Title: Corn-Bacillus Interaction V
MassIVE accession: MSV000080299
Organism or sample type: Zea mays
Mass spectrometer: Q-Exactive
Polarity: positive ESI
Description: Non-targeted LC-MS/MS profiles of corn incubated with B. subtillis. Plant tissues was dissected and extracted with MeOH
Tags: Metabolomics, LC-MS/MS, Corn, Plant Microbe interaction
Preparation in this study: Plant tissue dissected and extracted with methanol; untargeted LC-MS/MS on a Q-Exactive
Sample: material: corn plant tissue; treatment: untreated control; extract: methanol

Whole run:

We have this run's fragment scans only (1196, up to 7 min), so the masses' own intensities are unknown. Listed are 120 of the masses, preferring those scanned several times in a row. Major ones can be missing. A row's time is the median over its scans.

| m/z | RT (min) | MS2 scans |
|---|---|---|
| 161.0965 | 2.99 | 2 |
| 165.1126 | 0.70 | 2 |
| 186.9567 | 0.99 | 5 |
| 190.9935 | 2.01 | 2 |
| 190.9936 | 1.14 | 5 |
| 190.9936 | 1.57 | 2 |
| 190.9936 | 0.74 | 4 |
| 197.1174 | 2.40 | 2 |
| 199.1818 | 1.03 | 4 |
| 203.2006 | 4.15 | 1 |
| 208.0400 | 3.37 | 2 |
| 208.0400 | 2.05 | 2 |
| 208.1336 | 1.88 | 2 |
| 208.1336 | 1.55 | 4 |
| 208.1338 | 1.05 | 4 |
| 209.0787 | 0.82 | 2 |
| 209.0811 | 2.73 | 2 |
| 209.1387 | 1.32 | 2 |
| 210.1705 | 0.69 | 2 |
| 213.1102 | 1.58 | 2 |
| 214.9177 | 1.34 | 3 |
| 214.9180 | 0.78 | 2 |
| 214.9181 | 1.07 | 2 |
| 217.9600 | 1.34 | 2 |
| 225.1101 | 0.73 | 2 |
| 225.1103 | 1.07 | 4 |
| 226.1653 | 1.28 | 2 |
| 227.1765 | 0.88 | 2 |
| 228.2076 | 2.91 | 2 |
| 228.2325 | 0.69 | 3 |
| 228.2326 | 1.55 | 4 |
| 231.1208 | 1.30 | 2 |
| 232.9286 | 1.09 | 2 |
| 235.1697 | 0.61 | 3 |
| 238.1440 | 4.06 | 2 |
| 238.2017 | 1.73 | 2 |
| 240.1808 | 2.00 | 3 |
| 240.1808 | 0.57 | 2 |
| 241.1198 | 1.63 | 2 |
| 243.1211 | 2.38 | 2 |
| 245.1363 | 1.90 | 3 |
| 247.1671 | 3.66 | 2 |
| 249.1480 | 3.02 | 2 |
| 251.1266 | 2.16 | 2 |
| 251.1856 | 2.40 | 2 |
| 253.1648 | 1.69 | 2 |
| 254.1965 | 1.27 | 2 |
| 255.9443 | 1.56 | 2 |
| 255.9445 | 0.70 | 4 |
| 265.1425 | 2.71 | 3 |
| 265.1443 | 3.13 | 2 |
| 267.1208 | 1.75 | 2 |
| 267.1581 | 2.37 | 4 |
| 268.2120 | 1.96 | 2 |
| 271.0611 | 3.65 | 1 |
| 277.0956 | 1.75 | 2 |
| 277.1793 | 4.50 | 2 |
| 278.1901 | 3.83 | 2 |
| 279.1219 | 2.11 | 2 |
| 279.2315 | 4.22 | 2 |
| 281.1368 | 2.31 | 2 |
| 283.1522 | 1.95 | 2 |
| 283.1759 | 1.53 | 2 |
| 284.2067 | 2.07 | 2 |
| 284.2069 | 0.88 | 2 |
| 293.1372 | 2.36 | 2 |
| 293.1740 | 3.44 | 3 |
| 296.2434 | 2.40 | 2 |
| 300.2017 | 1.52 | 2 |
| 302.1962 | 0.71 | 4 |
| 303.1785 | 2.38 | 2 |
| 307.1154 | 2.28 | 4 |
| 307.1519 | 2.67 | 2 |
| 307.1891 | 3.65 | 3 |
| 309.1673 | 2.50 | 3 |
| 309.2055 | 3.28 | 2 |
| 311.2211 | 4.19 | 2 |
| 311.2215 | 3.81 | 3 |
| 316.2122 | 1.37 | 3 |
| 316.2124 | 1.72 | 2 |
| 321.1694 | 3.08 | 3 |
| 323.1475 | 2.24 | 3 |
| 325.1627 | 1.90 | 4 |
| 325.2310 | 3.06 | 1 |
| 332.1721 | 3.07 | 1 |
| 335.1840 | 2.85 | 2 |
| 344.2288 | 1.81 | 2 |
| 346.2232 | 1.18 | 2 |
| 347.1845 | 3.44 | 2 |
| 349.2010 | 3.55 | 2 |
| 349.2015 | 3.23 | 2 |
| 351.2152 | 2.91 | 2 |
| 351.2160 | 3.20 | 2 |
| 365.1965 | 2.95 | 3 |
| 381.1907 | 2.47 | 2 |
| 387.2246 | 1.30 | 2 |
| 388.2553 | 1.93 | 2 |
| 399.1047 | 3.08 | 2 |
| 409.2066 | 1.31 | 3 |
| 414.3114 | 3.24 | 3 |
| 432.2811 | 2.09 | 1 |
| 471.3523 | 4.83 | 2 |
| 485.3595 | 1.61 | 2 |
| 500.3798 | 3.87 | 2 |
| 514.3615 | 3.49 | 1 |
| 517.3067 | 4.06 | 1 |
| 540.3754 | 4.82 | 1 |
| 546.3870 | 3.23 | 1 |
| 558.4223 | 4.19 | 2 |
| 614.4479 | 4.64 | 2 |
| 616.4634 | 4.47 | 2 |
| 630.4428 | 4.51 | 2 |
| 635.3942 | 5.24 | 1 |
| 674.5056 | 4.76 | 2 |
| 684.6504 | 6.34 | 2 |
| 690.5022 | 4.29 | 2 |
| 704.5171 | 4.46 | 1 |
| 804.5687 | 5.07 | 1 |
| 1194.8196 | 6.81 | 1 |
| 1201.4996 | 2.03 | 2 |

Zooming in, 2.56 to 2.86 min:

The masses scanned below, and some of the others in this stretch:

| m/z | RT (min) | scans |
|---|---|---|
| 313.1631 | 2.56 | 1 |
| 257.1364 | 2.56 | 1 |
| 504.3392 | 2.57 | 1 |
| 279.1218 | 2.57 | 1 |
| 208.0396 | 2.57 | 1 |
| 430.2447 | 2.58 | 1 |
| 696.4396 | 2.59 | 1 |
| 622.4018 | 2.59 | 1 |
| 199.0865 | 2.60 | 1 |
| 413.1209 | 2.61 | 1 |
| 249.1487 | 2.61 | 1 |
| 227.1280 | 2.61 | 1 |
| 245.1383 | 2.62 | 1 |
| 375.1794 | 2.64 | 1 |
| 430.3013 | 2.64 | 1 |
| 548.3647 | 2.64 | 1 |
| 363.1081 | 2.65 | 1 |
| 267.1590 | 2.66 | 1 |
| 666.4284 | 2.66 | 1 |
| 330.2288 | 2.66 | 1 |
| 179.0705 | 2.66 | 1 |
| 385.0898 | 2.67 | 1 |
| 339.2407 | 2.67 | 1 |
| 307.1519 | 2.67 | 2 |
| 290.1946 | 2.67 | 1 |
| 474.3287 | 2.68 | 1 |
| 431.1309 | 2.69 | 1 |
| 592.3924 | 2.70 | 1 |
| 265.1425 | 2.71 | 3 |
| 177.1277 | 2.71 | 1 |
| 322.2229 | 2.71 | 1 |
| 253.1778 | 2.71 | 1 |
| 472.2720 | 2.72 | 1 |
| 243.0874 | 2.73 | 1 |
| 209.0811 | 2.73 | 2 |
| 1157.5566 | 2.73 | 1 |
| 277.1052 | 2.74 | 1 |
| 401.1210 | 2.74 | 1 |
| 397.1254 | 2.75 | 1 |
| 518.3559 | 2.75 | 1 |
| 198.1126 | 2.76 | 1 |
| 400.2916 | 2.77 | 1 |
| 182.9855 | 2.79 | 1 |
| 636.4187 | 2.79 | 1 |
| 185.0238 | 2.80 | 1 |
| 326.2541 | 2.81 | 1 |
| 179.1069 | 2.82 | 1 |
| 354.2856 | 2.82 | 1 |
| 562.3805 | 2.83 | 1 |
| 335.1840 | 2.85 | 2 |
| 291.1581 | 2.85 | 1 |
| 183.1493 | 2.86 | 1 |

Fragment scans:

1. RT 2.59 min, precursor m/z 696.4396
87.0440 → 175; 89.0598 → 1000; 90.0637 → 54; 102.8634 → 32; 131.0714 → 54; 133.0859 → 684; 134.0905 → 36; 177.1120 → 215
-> Likely HO-PEG15-OH, OCCOCCOCCOCCOCCOCCOCCOCCOCCOCCOCCOCCOCCOCCOCCO (C30H62O16, [M+NH4]+). Class: Organooxygen compounds.
Peak formulas, by exact mass:
87.0440 C4H7O2+
89.0598 C4H9O2+
133.0859 C6H13O3+
177.1120 C8H17O4+
Ranked candidates for C30H62O16 [M+NH4]+:
HO-PEG15-OH, OCCOCCOCCOCCOCCOCCOCCOCCOCCOCCOCCOCCOCCOCCOCCO, p=0.89
other, p=0.11

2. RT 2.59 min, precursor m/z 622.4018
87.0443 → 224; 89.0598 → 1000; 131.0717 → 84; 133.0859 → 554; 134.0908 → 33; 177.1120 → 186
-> Ion C27H60NO14+, likely [M+NH4]+ of C27H56O14; structure open. Class: Organooxygen compounds.
Peak formulas, by exact mass:
87.0443 C4H7O2+
89.0598 C4H9O2+
133.0859 C6H13O3+
177.1120 C8H17O4+

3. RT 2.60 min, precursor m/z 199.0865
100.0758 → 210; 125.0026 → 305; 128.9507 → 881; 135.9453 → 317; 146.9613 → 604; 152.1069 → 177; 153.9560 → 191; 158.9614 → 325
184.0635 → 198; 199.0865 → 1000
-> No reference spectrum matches. No formula scored well.

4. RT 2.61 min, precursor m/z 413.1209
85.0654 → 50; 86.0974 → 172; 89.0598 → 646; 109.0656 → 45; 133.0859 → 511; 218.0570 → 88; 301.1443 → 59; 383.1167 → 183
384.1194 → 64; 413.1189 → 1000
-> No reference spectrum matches. No formula scored well. Fragments with one fitting formula: 109.0656 C7H9O+, 89.0598 C4H9O2+, 86.0974 C5H12N+, 85.0654 C5H9O+. Often a marker: 89.0598 (polyethylene glycol unit), 86.0974 (leucine or isoleucine immonium); isomers are possible.

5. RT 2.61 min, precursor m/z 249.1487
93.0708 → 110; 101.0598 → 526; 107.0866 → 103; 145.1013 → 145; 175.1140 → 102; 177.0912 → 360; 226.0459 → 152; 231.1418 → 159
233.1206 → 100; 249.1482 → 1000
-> Composition C15H21O3+; not identified further.

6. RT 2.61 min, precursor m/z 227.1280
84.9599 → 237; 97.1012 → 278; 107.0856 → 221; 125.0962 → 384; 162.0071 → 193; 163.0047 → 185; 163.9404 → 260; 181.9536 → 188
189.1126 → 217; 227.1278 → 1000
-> Ion C12H19O4+, likely [M+H]+ of C12H18O4; structure open.

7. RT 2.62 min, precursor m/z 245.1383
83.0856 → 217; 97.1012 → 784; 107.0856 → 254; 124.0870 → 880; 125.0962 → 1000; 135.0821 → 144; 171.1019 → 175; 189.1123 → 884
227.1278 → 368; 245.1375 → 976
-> Composition C12H21O5+; not identified further.
Peak formulas, by exact mass:
83.0856 C6H11+
97.1012 C7H13+
107.0856 C8H11+
125.0962 C8H13O+
171.1019 C9H15O3+ (loss of C3H6O2)
189.1123 C9H17O4+ (loss of C3H4O)
227.1278 C12H19O4+ (loss of H2O)
245.1375 C12H21O5+ precursor

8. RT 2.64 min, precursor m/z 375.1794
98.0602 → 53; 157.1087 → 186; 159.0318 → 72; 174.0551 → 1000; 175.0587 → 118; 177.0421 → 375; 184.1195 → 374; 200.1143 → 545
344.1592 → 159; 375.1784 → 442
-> Best ion formula, uncertain: C17H23N6O4+.
Peak formulas, by exact mass:
98.0602 C5H8NO+
157.1087 C6H13N4O+
174.0551 C10H8NO2+
177.0421 C9H7NO3+•
184.1195 C7H14N5O+
200.1143 C7H14N5O2+
344.1592 C16H20N6O3+•
375.1784 C17H23N6O4+ precursor

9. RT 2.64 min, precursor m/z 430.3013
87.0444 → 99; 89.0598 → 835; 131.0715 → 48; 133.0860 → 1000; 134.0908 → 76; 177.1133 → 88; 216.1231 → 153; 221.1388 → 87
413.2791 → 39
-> Best ion formula, uncertain: C19H44NO9+.
Peak formulas, by exact mass:
87.0444 C4H7O2+
89.0598 C4H9O2+
133.0860 C6H13O3+
216.1231 C10H18NO4+
221.1388 C10H21O5+

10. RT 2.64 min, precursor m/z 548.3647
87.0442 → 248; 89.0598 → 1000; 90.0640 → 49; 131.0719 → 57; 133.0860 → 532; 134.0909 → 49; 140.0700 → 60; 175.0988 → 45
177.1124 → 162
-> Ion C24H54NO12+, likely [M+NH4]+ of C24H50O12; structure open. Class: Organooxygen compounds.
Peak formulas, by exact mass:
87.0442 C4H7O2+
89.0598 C4H9O2+
133.0860 C6H13O3+
177.1124 C8H17O4+
Ranked candidates for C24H50O12 [M+NH4]+:
CCOCCOCCOCCOCCOCCOCCOCCOCCOCCOCCOCCO (in silico), p=0.13
other, p=0.87

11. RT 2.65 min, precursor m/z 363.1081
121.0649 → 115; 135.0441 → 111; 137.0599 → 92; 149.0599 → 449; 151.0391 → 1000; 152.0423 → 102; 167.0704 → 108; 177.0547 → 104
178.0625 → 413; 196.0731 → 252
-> Ion C18H19O8+, likely [M+H]+ of C18H18O8; structure open.
Peak formulas, by exact mass:
121.0649 C8H9O+
135.0441 C8H7O2+
137.0599 C8H9O2+
149.0599 C9H9O2+
151.0391 C8H7O3+
167.0704 C9H11O3+
177.0547 C10H9O3+
178.0625 C10H10O3+•
196.0731 C10H12O4+•
Ranked candidates for C18H18O8 [M+H]+:
COc1cc(C(=O)C(CO)Oc2ccc(C(=O)O)cc2OC)ccc1O (in silico), p=0.18
other, p=0.82

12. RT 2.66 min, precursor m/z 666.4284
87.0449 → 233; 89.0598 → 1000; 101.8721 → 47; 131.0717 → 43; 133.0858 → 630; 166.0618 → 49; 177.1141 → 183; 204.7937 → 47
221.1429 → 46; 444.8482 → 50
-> Ion C29H64NO15+, likely [M+NH4]+ of C29H60O15; structure open. Class: Organooxygen compounds.
Peak formulas, by exact mass:
87.0449 C4H7O2+
89.0598 C4H9O2+
133.0858 C6H13O3+
177.1141 C11H15NO+•
Ranked candidates for C29H60O15 [M+NH4]+:
COCCOCCOCCOCCOCCOCCOCCOCCOCCOCCOCCOCCOCCOCCO, p=0.16
OCCOCCOCCOCCOCCOCCOCCCOCCOCCOCCOCCOCCOCCOCCO (in silico), p=0.06
other, p=0.78

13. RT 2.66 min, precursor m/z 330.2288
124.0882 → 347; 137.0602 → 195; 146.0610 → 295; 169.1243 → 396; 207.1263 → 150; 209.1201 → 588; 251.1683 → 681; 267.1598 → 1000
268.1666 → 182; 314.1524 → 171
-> Best ion formula, uncertain: C17H32NO5+.

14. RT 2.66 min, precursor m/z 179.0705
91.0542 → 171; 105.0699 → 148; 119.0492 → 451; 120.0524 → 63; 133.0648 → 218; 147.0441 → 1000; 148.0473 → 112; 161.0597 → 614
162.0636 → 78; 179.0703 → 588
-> Putatively Coniferyl aldehyde (C10H10O3, [M+H]+): COc1cc(C=CC=O)ccc1O. (Benzenoids > Phenols).
Peak formulas, by exact mass:
91.0542 C7H7+ benzyl/tropylium
105.0699 C8H9+ (loss of C2H2O3)
119.0492 C8H7O+ (loss of C2H4O2)
133.0648 C9H9O+ (loss of CH2O2)
147.0441 C9H7O2+ coumaroyl acylium
161.0597 C10H9O2+ (loss of H2O)
179.0703 C10H11O3+ precursor

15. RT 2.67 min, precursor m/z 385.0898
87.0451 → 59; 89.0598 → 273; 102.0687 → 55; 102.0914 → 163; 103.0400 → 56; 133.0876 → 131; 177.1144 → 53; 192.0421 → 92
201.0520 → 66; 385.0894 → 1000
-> Appears at about the same time as scan 11, and the two masses fit one molecule, C18H18O8, as [M+H]+ there and [M+Na]+ here. The ion is then C18H18NaO8+.
Peak formulas, by exact mass:
87.0451 C4H7O2+
89.0598 C4H9O2+
103.0400 C4H7O3+
192.0421 C10H8O4+•
201.0520 C10H10NaO3+
385.0894 C18H18NaO8+ precursor

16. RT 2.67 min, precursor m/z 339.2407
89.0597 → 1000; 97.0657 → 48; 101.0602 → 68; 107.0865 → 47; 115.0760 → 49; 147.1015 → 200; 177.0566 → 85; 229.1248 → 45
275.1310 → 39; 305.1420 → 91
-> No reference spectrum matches. No formula scored well. Fragments with one fitting formula: 101.0602 C5H9O2+, 89.0597 C4H9O2+. Often a marker: 89.0597 (polyethylene glycol unit); isomers are possible.

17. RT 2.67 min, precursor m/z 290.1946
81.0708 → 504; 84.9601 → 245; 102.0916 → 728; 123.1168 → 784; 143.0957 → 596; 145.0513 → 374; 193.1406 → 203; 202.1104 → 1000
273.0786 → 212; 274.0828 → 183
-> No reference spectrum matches. No formula scored well. Fragments with one fitting formula: 123.1168 C9H15+, 102.0916 C5H12NO+, 81.0708 C6H9+.

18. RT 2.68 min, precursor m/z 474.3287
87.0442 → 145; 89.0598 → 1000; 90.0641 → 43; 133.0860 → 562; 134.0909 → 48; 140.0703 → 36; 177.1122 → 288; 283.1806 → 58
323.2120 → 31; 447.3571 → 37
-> Ion C21H48NO10+, likely [M+NH4]+ of C21H44O10; structure open. Class: Organooxygen compounds.
Peak formulas, by exact mass:
87.0442 C4H7O2+
89.0598 C4H9O2+
133.0860 C6H13O3+
177.1122 C8H17O4+
Ranked candidates for C21H44O10 [M+NH4]+:
CCCOCCOCCOCCOCCOCCOCCOCCOCCOCCO, p=0.10
CC(O)COC(C)COC(C)COCCOCCOCCOCCOCCOCCO (in silico), p=0.08
CC(CO)OCC(C)OCC(C)OCCOCCOCCOCCOCCOCCO (in silico), p=0.07
CC(C)OCCOCCOCCOCCOCCOCCOCCOCCOCCO, p=0.03
other, p=0.72

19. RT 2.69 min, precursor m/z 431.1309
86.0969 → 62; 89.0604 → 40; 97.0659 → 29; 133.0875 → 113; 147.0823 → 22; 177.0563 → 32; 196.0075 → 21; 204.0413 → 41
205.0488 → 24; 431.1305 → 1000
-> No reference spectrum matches. No formula scored well. Fragments with one fitting formula: 89.0604 C4H9O2+, 86.0969 C5H12N+. Often a marker: 89.0604 (polyethylene glycol unit), 86.0969 (leucine or isoleucine immonium); isomers are possible.

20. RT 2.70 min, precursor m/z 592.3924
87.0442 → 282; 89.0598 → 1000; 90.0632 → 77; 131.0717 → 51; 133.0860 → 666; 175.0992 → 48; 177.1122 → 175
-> Ion C26H58NO13+, likely [M+NH4]+ of C26H54O13; structure open. Class: Organooxygen compounds.
Peak formulas, by exact mass:
87.0442 C4H7O2+
89.0598 C4H9O2+
133.0860 C6H13O3+
177.1122 C8H17O4+
Ranked candidates for C26H54O13 [M+NH4]+:
CCOCCOCCOCCOCCOCCOCCOCCOCCOCCOCCOCCOCCO, p=0.43
OCCOCCOCCOCCOCCOCCCCOCCOCCOCCOCCOCCOCCO, p=0.05
other, p=0.52

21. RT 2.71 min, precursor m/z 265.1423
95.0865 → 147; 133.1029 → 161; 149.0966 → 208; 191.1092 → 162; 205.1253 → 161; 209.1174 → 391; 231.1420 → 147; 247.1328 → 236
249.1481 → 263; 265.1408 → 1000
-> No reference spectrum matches. No formula scored well. Fragments with one fitting formula: 149.0966 C10H13O+, 95.0865 C7H11+.

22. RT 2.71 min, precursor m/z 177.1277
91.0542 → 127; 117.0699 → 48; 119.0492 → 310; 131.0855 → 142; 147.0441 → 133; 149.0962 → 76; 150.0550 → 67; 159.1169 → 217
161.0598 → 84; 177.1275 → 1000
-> Composition C12H17O+; not identified further.
Peak formulas, by exact mass:
91.0542 C7H7+ (loss of C5H10O)
117.0699 C9H9+ (loss of C3H8O)
119.0492 C8H7O+ (loss of C4H10)
131.0855 C10H11+ (loss of C2H6O)
149.0962 C10H13O+ (loss of C2H4)
159.1169 C12H15+ (loss of H2O)
177.1275 C12H17O+ precursor

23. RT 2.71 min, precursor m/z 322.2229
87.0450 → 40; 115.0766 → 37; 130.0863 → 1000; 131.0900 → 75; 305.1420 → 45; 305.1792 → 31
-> Best ion formula, uncertain: C15H32NO6+. The call may need more than this one scan.
Peak formulas, by exact mass:
87.0450 C4H7O2+

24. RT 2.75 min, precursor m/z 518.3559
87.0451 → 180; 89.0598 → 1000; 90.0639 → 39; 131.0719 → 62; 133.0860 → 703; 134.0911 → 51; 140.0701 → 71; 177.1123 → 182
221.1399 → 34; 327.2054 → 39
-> Ion C23H52NO11+, likely [M+NH4]+ of C23H48O11; structure open. Class: Organooxygen compounds.
Peak formulas, by exact mass:
87.0451 C4H7O2+
89.0598 C4H9O2+
133.0860 C6H13O3+
177.1123 C8H17O4+

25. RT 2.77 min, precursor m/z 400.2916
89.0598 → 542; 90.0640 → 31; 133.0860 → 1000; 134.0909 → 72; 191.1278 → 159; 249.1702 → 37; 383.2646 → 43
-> Ion C18H42NO8+, likely [M+NH4]+ of C18H38O8; structure open. Class: Organooxygen compounds.
Peak formulas, by exact mass:
89.0598 C4H9O2+
133.0860 C6H13O3+
191.1278 C9H19O4+
383.2646 C18H39O8+ (loss of NH3)
Ranked candidates for C18H38O8 [M+NH4]+:
CC(O)COC(C)COC(C)COC(C)COCCOCCOCCO (in silico), p=0.07
CC(CO)OCC(C)OCC(C)OCC(C)OCCOCCOCCO (in silico), p=0.06
other, p=0.87

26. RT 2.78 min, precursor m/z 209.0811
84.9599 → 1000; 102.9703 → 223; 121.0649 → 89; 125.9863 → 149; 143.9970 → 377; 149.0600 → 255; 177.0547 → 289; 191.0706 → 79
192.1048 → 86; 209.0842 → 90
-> Composition C11H13O4+; not identified further. Much of the strong signal is not assigned to this ion.

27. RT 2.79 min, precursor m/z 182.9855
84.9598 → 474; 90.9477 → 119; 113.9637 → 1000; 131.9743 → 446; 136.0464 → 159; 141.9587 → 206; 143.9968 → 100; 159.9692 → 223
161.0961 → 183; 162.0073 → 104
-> Reads as inorganic or metal-containing ion.

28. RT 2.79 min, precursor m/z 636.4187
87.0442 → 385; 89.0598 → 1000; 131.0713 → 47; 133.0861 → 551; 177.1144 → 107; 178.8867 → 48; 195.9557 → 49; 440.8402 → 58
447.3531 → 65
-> Ion C28H62NO14+, likely [M+NH4]+ of C28H58O14; structure open. Class: Organooxygen compounds.
Peak formulas, by exact mass:
87.0442 C4H7O2+
89.0598 C4H9O2+
131.0713 C6H11O3+
133.0861 C6H13O3+
177.1144 C11H15NO+•
Ranked candidates for C28H58O14 [M+NH4]+:
CCOCCOCCOCCOCCOCCOCCOCCOCCOCCOCCOCCOCCOCCO, p=0.19
OCCOCCOCCOCCOCCOCCOCCCCOCCOCCOCCOCCOCCOCCO (in silico), p=0.13
other, p=0.68

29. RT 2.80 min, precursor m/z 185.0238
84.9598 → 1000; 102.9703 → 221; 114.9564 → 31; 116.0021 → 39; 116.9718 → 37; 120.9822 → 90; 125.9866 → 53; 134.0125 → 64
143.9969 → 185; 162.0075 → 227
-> Reads as calcium adduct ion (CaC5H9N2O3+).

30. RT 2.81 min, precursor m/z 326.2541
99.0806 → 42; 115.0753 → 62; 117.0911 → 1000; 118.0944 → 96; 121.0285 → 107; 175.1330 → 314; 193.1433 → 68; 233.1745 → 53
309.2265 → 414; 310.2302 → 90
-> [M+NH4]+ of C15H32O6; a weak lead is PPG (5), CC(O)COC(C)COC(C)COC(C)COC(C)CO or something close to it. Class: Organooxygen compounds.
Peak formulas, by exact mass:
99.0806 C6H11O+
115.0753 C6H11O2+
117.0911 C6H13O2+
175.1330 C9H19O3+
193.1433 C9H21O4+
233.1745 C12H25O4+
309.2265 C15H33O6+ (loss of NH3)
Ranked candidates for C15H32O6 [M+NH4]+:
PPG (5), CC(O)COC(C)COC(C)COC(C)COC(C)CO, p=0.33
OCCCOCCCOCCCOCCCOCCCO, p=0.22
CC(O)COCC(C)OCC(C)OCC(C)OCC(C)O (in silico), p=0.06
CC(O)COC(C)COCC(C)OCC(C)OCC(C)O, p=0.04
CC(O)COCC(C)OC(C)COCC(C)OC(C)CO, p=0.03
other, p=0.32

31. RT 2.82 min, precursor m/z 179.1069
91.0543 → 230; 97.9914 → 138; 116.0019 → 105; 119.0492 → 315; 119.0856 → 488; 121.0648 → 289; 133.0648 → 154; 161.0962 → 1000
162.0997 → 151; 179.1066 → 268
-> Ion C11H15O2+, likely [M+H]+ of C11H14O2; structure open.
Peak formulas, by exact mass:
91.0543 C7H7+ (loss of C4H8O2)
119.0492 C8H7O+ (loss of C3H8O)
119.0856 C9H11+ (loss of C2H4O2)
121.0648 C8H9O+ (loss of C3H6O)
133.0648 C9H9O+ (loss of C2H6O)
161.0962 C11H13O+ (loss of H2O)
179.1066 C11H15O2+ precursor

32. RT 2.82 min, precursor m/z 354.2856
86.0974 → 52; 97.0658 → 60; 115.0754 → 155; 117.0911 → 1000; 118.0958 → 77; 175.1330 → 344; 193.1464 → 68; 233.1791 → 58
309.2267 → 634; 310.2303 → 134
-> Ion C17H40NO6+, likely [M+NH4]+ of C17H36O6; structure open. Class: Organooxygen compounds.
Peak formulas, by exact mass:
97.0658 C6H9O+
115.0754 C6H11O2+
117.0911 C6H13O2+
175.1330 C9H19O3+
309.2267 C15H33O6+ (loss of C2H7N)
Ranked candidates for C17H36O6 [M+NH4]+:
CCOCC(C)OCC(C)OCC(C)OCC(C)OCC(C)O, p=0.43
CCOC(C)COC(C)COC(C)COC(C)COC(C)CO, p=0.11
CCOCCCOCCCOCCCOCCCOCCCO (in silico), p=0.03
other, p=0.43

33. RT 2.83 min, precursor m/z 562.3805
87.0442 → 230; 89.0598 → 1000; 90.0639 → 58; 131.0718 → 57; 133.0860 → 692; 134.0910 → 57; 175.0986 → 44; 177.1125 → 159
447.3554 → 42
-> Ion C25H56NO12+, likely [M+NH4]+ of C25H52O12; structure open. Class: Organooxygen compounds.
Peak formulas, by exact mass:
87.0442 C4H7O2+
89.0598 C4H9O2+
133.0860 C6H13O3+
177.1125 C8H17O4+
Ranked candidates for C25H52O12 [M+NH4]+:
CC(C)OCCOCCOCCOCCOCCOCCOCCOCCOCCOCCOCCO, p=0.06
CCOCCOCCOCCOCCOCCOCCOCCOCCOCCOCCOCCOC, p=0.05
CC(COCCOCCOCCOCCOCCO)OCC(C)OCC(C)OCCOCCOCCO (in silico), p=0.04
other, p=0.85

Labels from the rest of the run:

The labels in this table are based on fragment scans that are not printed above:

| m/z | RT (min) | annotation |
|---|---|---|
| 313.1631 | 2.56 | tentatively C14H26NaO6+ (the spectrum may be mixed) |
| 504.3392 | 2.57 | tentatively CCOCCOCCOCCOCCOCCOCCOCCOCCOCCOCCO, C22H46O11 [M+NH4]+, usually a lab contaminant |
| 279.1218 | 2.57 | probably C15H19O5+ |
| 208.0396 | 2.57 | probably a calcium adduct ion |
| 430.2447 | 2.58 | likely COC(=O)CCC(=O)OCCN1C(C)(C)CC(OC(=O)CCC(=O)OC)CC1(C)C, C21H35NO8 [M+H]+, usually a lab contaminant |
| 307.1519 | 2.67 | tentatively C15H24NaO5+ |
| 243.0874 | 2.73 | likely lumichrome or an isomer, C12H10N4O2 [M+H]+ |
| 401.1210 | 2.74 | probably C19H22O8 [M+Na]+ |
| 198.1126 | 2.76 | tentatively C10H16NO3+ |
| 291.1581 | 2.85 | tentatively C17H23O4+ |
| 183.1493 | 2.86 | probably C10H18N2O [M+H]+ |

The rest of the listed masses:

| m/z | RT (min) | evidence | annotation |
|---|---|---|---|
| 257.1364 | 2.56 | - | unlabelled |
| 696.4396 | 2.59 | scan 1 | likely HO-PEG15-OH, C30H62O16 [M+NH4]+, usually a lab contaminant |
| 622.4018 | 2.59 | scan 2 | probably C27H56O14 [M+NH4]+, in a PEG-type series, so probably a contaminant |
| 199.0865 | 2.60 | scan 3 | unlabelled |
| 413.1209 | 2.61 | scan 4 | unlabelled |
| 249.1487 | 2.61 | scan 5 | probably C15H21O3+ |
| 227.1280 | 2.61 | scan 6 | probably C12H18O4 [M+H]+ |
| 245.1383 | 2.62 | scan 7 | C12H21O5+ |
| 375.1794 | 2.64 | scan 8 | tentatively C17H23N6O4+ |
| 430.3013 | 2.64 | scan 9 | tentatively C19H44NO9+, in a PEG-type series, so probably a contaminant |
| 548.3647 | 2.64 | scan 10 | probably C24H50O12 [M+NH4]+, in a PEG-type series, so probably a contaminant |
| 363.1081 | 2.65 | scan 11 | probably C18H18O8 [M+H]+ |
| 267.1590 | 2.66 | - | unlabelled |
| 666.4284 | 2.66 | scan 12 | probably C29H60O15 [M+NH4]+, in a PEG-type series, so probably a contaminant |
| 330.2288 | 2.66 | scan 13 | tentatively C17H32NO5+ |
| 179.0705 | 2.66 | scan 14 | putatively Coniferyl aldehyde, C10H10O3 [M+H]+ |
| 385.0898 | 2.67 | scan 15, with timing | probably [M+Na]+ of the molecule that gives 363.1081 (C18H18O8) |
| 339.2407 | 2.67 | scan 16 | unlabelled |
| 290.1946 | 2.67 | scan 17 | unlabelled |
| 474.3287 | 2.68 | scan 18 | probably C21H44O10 [M+NH4]+, in a PEG-type series, so probably a contaminant |
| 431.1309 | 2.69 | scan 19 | unlabelled |
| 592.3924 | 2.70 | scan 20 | probably C26H54O13 [M+NH4]+, in a PEG-type series, so probably a contaminant |
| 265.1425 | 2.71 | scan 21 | unlabelled |
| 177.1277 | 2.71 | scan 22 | C12H17O+ |
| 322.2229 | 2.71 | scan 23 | tentatively C15H32NO6+ |
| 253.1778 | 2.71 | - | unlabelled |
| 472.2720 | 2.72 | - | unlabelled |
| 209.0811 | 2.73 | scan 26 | probably C11H13O4+ (the spectrum may be mixed) |
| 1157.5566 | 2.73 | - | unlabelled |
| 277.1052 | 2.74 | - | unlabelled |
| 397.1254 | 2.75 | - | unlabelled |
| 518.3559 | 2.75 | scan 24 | probably C23H48O11 [M+NH4]+, in a PEG-type series, so probably a contaminant |
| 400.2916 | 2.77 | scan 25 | probably C18H38O8 [M+NH4]+ |
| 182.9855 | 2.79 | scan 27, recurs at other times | probably an inorganic or metal-containing ion (perhaps background, or a peak's tail) |
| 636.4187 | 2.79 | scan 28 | probably C28H58O14 [M+NH4]+, in a PEG-type series, so probably a contaminant |
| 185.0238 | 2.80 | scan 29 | probably a calcium adduct ion |
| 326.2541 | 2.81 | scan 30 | tentatively PPG (5) or an isomer, C15H32O6 [M+NH4]+, usually a lab contaminant |
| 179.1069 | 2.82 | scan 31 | probably C11H14O2 [M+H]+ |
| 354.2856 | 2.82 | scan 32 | probably C17H36O6 [M+NH4]+ |
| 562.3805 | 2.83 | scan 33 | probably C25H52O12 [M+NH4]+, in a PEG-type series, so probably a contaminant |
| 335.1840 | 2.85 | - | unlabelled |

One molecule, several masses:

- At 2.65 min, 2 masses probably come from one molecule, C18H18O8: 363.1081 [M+H]+ and 385.0898 [M+Na]+.